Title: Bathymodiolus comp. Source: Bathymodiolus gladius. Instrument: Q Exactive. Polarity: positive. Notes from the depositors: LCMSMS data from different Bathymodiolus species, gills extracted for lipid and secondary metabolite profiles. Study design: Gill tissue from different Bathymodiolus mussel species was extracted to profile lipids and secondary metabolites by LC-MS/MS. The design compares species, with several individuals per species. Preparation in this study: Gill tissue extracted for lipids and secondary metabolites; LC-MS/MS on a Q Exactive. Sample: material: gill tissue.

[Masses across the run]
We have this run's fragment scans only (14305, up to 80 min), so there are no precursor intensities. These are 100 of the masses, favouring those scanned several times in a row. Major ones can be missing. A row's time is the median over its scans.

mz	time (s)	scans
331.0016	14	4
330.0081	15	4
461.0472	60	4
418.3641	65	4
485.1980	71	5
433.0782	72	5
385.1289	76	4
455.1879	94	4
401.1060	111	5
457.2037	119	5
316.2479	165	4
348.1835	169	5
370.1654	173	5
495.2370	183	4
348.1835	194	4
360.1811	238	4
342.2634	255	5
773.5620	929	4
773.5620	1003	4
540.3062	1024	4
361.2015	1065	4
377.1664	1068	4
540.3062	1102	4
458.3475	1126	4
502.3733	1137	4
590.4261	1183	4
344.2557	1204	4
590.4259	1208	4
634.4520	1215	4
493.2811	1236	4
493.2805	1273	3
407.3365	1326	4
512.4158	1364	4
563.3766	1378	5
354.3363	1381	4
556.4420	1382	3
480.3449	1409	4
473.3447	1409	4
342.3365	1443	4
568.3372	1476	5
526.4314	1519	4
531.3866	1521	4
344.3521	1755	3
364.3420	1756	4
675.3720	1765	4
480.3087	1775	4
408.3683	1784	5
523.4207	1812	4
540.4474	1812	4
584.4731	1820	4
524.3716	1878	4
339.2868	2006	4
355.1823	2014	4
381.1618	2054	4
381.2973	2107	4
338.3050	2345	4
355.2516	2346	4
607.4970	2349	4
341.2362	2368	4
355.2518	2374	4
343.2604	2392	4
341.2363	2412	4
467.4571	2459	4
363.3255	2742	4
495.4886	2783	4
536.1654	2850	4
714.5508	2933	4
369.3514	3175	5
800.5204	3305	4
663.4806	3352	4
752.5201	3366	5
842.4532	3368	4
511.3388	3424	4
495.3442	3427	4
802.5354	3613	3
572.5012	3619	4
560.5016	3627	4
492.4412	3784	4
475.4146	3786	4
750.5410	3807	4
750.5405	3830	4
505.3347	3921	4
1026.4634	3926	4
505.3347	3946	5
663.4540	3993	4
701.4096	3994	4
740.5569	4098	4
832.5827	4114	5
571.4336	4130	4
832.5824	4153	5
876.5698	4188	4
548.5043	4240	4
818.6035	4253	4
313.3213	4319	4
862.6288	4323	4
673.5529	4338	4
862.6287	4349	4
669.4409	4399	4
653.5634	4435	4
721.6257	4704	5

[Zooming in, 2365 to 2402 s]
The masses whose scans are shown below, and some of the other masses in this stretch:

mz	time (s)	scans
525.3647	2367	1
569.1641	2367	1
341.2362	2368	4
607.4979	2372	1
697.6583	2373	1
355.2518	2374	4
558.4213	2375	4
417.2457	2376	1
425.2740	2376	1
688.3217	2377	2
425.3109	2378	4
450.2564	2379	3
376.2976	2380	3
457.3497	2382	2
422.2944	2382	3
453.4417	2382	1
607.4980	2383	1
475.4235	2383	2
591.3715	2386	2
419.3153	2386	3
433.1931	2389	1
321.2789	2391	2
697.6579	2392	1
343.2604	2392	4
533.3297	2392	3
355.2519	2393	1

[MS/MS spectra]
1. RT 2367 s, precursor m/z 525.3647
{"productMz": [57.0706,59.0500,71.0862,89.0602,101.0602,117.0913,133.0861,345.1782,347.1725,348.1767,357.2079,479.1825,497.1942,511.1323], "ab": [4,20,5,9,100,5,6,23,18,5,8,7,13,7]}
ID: Small ions: 133.0861 C6H13O3+, 101.0602 C5H9O2+, 89.0602 C4H9O2+, 71.0862 C5H11+.

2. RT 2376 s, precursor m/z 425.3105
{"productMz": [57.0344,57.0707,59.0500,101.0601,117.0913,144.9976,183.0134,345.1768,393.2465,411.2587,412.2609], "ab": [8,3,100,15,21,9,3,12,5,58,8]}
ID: [M+H]+ of C21H44O8; probably PPG (7), CC(O)COC(C)COC(C)COC(C)COC(C)COC(C)COC(C)CO or a near isomer. Confidence 0.85. Likely class: Organooxygen compounds.
Peaks:
- 57.0344 = C3H5O+
- 59.0500 = C3H7O+
- 101.0601 = C5H9O2+
- 117.0913 = C6H13O2+
Candidates for C21H44O8 [M+H]+, with the chance of each:
- PPG (7), CC(O)COC(C)COC(C)COC(C)COC(C)COC(C)COC(C)CO: 0.33
- CC(O)COCC(C)OCC(C)OCC(C)OCC(C)OCC(C)OCC(C)O: 0.06
- something else: 0.61

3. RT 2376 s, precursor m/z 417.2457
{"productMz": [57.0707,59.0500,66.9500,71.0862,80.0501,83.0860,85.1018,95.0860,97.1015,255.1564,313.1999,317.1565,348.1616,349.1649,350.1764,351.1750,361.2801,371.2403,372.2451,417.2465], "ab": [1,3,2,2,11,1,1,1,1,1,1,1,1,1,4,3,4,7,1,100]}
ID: Small ions: 97.1015 C7H13+, 95.0860 C7H11+, 85.1018 C6H13+, 83.0860 C6H11+, 80.0501 C5H6N+, 71.0862 C5H11+.

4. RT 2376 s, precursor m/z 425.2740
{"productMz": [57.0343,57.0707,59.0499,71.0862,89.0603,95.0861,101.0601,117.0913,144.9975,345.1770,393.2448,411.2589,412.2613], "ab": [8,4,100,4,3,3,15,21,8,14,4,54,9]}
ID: Small ions: 117.0913 C6H13O2+, 101.0601 C5H9O2+.

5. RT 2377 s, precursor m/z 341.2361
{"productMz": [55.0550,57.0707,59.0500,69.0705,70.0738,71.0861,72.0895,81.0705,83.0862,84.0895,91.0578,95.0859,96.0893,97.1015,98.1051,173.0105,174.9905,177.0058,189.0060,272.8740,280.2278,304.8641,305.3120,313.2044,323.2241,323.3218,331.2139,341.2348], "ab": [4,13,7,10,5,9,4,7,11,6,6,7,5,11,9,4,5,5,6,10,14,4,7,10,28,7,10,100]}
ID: Small ions: 97.1015 C7H13+, 95.0859 C7H11+, 83.0862 C6H11+, 81.0705 C6H9+, 71.0861 C5H11+, 69.0705 C5H9+.

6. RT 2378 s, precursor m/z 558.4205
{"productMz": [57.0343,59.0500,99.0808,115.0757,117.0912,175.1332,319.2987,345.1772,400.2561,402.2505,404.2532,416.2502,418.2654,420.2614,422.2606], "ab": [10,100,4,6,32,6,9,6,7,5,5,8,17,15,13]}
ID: Tentatively PPG (9), CC(O)COC(C)COC(C)COC(C)COC(C)COC(C)COC(C)COC(C)COC(C)CO (C27H56O10, [M+NH4]+). Confidence 0.70. Likely class: Organooxygen compounds.
Peaks:
- 57.0343 = C3H5O+
- 59.0500 = C3H7O+
- 115.0757 = C6H11O2+
- 117.0912 = C6H13O2+
- 175.1332 = C9H19O3+
- 345.1772 = C13H29O10+
- 400.2561 = C17H38NO9+ (loss of C10H22O)
- 416.2502 = C17H38NO10+ (loss of C10H22)
Candidates for C27H56O10 [M+NH4]+, with the chance of each:
- PPG (9), CC(O)COC(C)COC(C)COC(C)COC(C)COC(C)COC(C)COC(C)COC(C)CO: 0.70
- something else: 0.30

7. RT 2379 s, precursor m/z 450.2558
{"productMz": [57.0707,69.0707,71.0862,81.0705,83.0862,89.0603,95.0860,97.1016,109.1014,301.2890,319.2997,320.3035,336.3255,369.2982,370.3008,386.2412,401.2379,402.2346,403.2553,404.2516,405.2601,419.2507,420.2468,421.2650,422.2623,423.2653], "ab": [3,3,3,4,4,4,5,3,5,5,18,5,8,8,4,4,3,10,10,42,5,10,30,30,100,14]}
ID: Precursor loses CO to 422.2623, CH2O to 420.2468, CH2O2 to 404.2516.

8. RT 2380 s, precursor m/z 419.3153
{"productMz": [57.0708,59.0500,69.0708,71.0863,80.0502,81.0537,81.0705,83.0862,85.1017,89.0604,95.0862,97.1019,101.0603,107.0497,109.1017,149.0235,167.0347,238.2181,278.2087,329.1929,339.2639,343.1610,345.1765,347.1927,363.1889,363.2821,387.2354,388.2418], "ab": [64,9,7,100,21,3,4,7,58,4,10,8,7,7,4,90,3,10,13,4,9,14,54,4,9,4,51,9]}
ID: Likely formula C26H42O4 ([M+H]+, ion C26H43O4+). Confidence 1.00. Likely class: Benzene and substituted derivatives.
Peaks:
- 57.0708 = C4H9+
- 59.0500 = C3H7O+
- 69.0708 = C5H9+
- 71.0863 = C5H11+
- 81.0705 = C6H9+
- 83.0862 = C6H11+
- 85.1017 = C6H13+
- 95.0862 = C7H11+
- 97.1019 = C7H13+
- 101.0603 = C5H9O2+
- 107.0497 = C7H7O+
- 149.0235 = C8H5O3+
Candidates for C26H42O4 [M+H]+, with the chance of each:
- Maxacalcitol, C=C1C(=CC=C2CCCC3(C)C2CCC3C(C)OCCC(C)(C)O)CC(O)CC1O: 0.35
- Diisononyl phthalate, CC(C)CCCCCCOC(=O)c1ccccc1C(=O)OCCCCCCC(C)C: 0.07
- Octyl decyl phthalate, CCCCCCCCCCOC(=O)c1ccccc1C(=O)OCCCCCCCC: 0.04
- something else: 0.54

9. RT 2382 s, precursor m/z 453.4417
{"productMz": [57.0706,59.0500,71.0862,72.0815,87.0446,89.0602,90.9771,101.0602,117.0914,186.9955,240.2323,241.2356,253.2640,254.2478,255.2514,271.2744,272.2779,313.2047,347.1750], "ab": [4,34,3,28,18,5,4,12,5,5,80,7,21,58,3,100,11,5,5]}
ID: Likely formula C28H56N2O2 ([M+H]+, ion C28H57N2O2+). Confidence 0.93. Likely class: Fatty Acyls.
Peaks:
- 57.0706 = C4H9+
- 59.0500 = C3H7O+
- 72.0815 = C4H10N+
- 87.0446 = C4H7O2+
- 101.0602 = C5H9O2+
- 117.0914 = C6H13O2+
- 240.2323 = C15H30NO+
- 253.2640 = C16H33N2+
- 254.2478 = C16H32NO+ (loss of C12H25NO)
- 271.2744 = C16H35N2O+ (loss of C12H22O)
Candidates for C28H56N2O2 [M+H]+, with the chance of each:
- CCCCCCCCCCCC(=O)NCCCN(C)C(=O)CCCCCCCCCCC (in silico): 0.05
- N-[4-(dodecanoylamino)butyl]dodecanamide, CCCCCCCCCCCC(=O)NCCCCNC(=O)CCCCCCCCCCC: 0.05
- something else: 0.90

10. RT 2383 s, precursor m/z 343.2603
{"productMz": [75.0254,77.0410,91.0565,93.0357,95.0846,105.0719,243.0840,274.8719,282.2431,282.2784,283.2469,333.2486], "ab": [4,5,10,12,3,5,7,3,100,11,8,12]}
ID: Ion formula probably C18H35N2O4+. This scan alone may not settle the call. Confidence 0.61.
Peaks:
- 282.2431 = C17H32NO2+ (loss of CH3NO2)

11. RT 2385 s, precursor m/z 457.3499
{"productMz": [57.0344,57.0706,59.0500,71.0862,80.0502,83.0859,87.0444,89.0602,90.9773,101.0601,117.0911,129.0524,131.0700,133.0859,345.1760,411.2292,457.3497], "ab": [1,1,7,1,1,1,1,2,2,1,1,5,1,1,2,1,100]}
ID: Small ions: 133.0859 C6H13O3+, 117.0911 C6H13O2+, 101.0601 C5H9O2+, 89.0602 C4H9O2+, 87.0444 C4H7O2+, 83.0859 C6H11+, 80.0502 C5H6N+, 71.0862 C5H11+.

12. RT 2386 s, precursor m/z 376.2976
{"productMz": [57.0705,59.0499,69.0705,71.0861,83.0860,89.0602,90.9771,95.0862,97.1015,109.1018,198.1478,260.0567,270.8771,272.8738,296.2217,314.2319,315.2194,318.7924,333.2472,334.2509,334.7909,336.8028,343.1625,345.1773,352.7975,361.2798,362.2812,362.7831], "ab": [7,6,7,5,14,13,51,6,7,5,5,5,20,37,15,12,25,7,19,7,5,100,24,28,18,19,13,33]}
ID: Ion formula C22H43KNO+; adduct and structure open. Another ion of the same compound would help confirm this. Much of the strong signal is not assigned to this ion.

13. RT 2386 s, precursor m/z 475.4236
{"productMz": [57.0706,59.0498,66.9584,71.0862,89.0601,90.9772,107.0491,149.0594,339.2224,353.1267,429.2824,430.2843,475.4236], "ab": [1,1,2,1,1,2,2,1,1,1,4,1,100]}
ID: Comes out with scan 9, and together they fit one molecule, C28H56N2O2, as [M+H]+ there and [M+Na]+ here. That would make the ion C28H56N2NaO2+.

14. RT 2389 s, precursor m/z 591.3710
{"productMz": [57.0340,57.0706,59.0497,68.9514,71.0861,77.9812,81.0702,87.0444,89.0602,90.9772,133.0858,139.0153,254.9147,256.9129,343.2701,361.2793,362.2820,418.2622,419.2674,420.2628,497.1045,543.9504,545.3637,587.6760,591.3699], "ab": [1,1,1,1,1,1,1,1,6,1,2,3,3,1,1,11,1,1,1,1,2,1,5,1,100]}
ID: Small ions: 89.0602 C4H9O2+, 87.0444 C4H7O2+, 81.0702 C6H9+, 71.0861 C5H11+, 59.0497 C3H7O+, 57.0340 C3H5O+.

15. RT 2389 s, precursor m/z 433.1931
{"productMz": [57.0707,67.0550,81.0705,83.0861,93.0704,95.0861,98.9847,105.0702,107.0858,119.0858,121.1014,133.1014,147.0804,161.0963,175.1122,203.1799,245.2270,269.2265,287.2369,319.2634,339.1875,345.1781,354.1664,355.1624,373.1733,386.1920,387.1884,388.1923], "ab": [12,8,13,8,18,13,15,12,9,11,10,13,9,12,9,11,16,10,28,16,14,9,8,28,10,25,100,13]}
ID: Precursor loses CH2O2 to 387.1884. Small ions: 161.0963 C11H13O+, 147.0804 C10H11O+, 133.1014 C10H13+, 121.1014 C9H13+, 119.0858 C9H11+, 107.0858 C8H11+, 105.0702 C8H9+, 95.0861 C7H11+, 93.0704 C7H9+, 83.0861 C6H11+, 81.0705 C6H9+, 67.0550 C5H7+.

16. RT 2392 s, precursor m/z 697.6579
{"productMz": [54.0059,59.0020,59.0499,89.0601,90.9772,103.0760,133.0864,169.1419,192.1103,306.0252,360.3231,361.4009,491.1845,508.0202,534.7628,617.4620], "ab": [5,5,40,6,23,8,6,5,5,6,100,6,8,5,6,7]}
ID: Ion formula probably C44H86N2NaO2+. This scan alone may not settle the call.

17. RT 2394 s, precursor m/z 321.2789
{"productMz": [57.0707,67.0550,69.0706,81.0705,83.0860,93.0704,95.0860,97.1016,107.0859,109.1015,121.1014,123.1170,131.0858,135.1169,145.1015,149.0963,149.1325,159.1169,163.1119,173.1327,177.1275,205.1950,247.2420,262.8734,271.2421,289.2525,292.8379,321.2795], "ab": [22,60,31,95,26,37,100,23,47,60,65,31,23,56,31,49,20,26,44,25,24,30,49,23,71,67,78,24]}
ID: Likely formula C21H36O2 ([M+H]+, ion C21H37O2+). Confidence 0.76. Likely class: Fatty Acyls.
Peaks:
- 57.0707 = C4H9+
- 67.0550 = C5H7+
- 69.0706 = C5H9+
- 81.0705 = C6H9+
- 83.0860 = C6H11+
- 93.0704 = C7H9+
- 95.0860 = C7H11+
- 97.1016 = C7H13+
- 107.0859 = C8H11+
- 109.1015 = C8H13+
- 121.1014 = C9H13+
- 123.1170 = C9H15+ (loss of C12H22O2)
- 131.0858 = C10H11+
- 135.1169 = C10H15+ (loss of C11H22O2)
- 145.1015 = C11H13+
- 149.0963 = C10H13O+ (loss of C11H24O)
- 149.1325 = C11H17+ (loss of C10H20O2)
- 159.1169 = C12H15+
- 163.1119 = C11H15O+ (loss of C10H22O)
- 173.1327 = C13H17+
- 177.1275 = C12H17O+ (loss of C9H20O)
- 205.1950 = C15H25+ (loss of C6H12O2)
- 247.2420 = C18H31+ (loss of C3H6O2)
- 271.2421 = C20H31+
- 321.2795 = C21H37O2+ (precursor)

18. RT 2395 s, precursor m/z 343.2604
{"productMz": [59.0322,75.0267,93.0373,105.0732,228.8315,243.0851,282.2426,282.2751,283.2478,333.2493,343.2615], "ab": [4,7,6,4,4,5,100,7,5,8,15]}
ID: Elutes with scan 17, and the two masses fit one molecule, C21H36O2, as [M+H]+ there and [M+Na]+ here. Going by this scan only: Ion formula probably C18H35N2O4+. This scan alone may not settle the call.

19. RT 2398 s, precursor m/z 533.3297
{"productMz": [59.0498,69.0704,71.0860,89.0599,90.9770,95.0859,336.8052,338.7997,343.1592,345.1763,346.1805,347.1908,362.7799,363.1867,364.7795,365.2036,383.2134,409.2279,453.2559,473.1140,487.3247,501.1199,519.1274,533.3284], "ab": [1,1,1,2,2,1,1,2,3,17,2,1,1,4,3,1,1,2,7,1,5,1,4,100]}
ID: Small ions: 89.0599 C4H9O2+, 59.0498 C3H7O+.

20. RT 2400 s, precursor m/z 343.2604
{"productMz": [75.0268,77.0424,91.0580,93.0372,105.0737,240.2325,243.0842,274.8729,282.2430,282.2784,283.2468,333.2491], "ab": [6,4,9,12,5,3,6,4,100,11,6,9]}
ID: Comes out with scan 17, and the two masses fit one molecule, C21H36O2, as [M+H]+ there and [M+Na]+ here. Going by this scan only: Ion formula probably C18H35N2O4+. Confidence 0.73.
Peaks:
- 282.2430 = C17H32NO2+ (loss of CH3NO2)

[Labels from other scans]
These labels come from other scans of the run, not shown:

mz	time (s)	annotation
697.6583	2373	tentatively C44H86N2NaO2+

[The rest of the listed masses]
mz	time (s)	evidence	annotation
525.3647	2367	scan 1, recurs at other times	not assigned (perhaps background, or a peak's tail)
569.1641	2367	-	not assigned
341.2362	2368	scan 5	not assigned
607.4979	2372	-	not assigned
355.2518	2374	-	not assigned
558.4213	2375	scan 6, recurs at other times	tentatively PPG (9), C27H56O10 [M+NH4]+, usually a lab contaminant (perhaps background, or a peak's tail)
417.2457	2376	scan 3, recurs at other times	not assigned (perhaps background, or a peak's tail)
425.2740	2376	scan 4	not assigned
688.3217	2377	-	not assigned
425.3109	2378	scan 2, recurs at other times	likely PPG (7) or an isomer, C21H44O8 [M+H]+, usually a lab contaminant (perhaps background, or a peak's tail)
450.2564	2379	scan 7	not assigned
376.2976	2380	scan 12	probably C22H43KNO+ (the spectrum may be mixed)
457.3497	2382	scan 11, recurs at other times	not assigned (perhaps background, or a peak's tail)
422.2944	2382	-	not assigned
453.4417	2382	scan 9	probably C28H56N2O2 [M+H]+
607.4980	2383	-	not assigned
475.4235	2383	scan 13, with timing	probably [M+Na]+ of the molecule that gives 453.4417 (C28H56N2O2)
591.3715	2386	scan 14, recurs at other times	not assigned (perhaps background, or a peak's tail)
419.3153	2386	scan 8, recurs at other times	probably C26H42O4 [M+H]+ (perhaps background, or a peak's tail)
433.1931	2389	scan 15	not assigned
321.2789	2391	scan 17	probably C21H36O2 [M+H]+
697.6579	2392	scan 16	tentatively C44H86N2NaO2+
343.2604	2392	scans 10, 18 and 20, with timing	tentatively C18H35N2O4+, though it may just be [M+Na]+ of the molecule that gives 321.2789 (C21H36O2)
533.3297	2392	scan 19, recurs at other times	not assigned (perhaps background, or a peak's tail)
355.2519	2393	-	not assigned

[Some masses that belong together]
- At 2382 s, 2 masses probably come from one molecule, C28H56N2O2: 453.4417 [M+H]+ and 475.4235 [M+Na]+.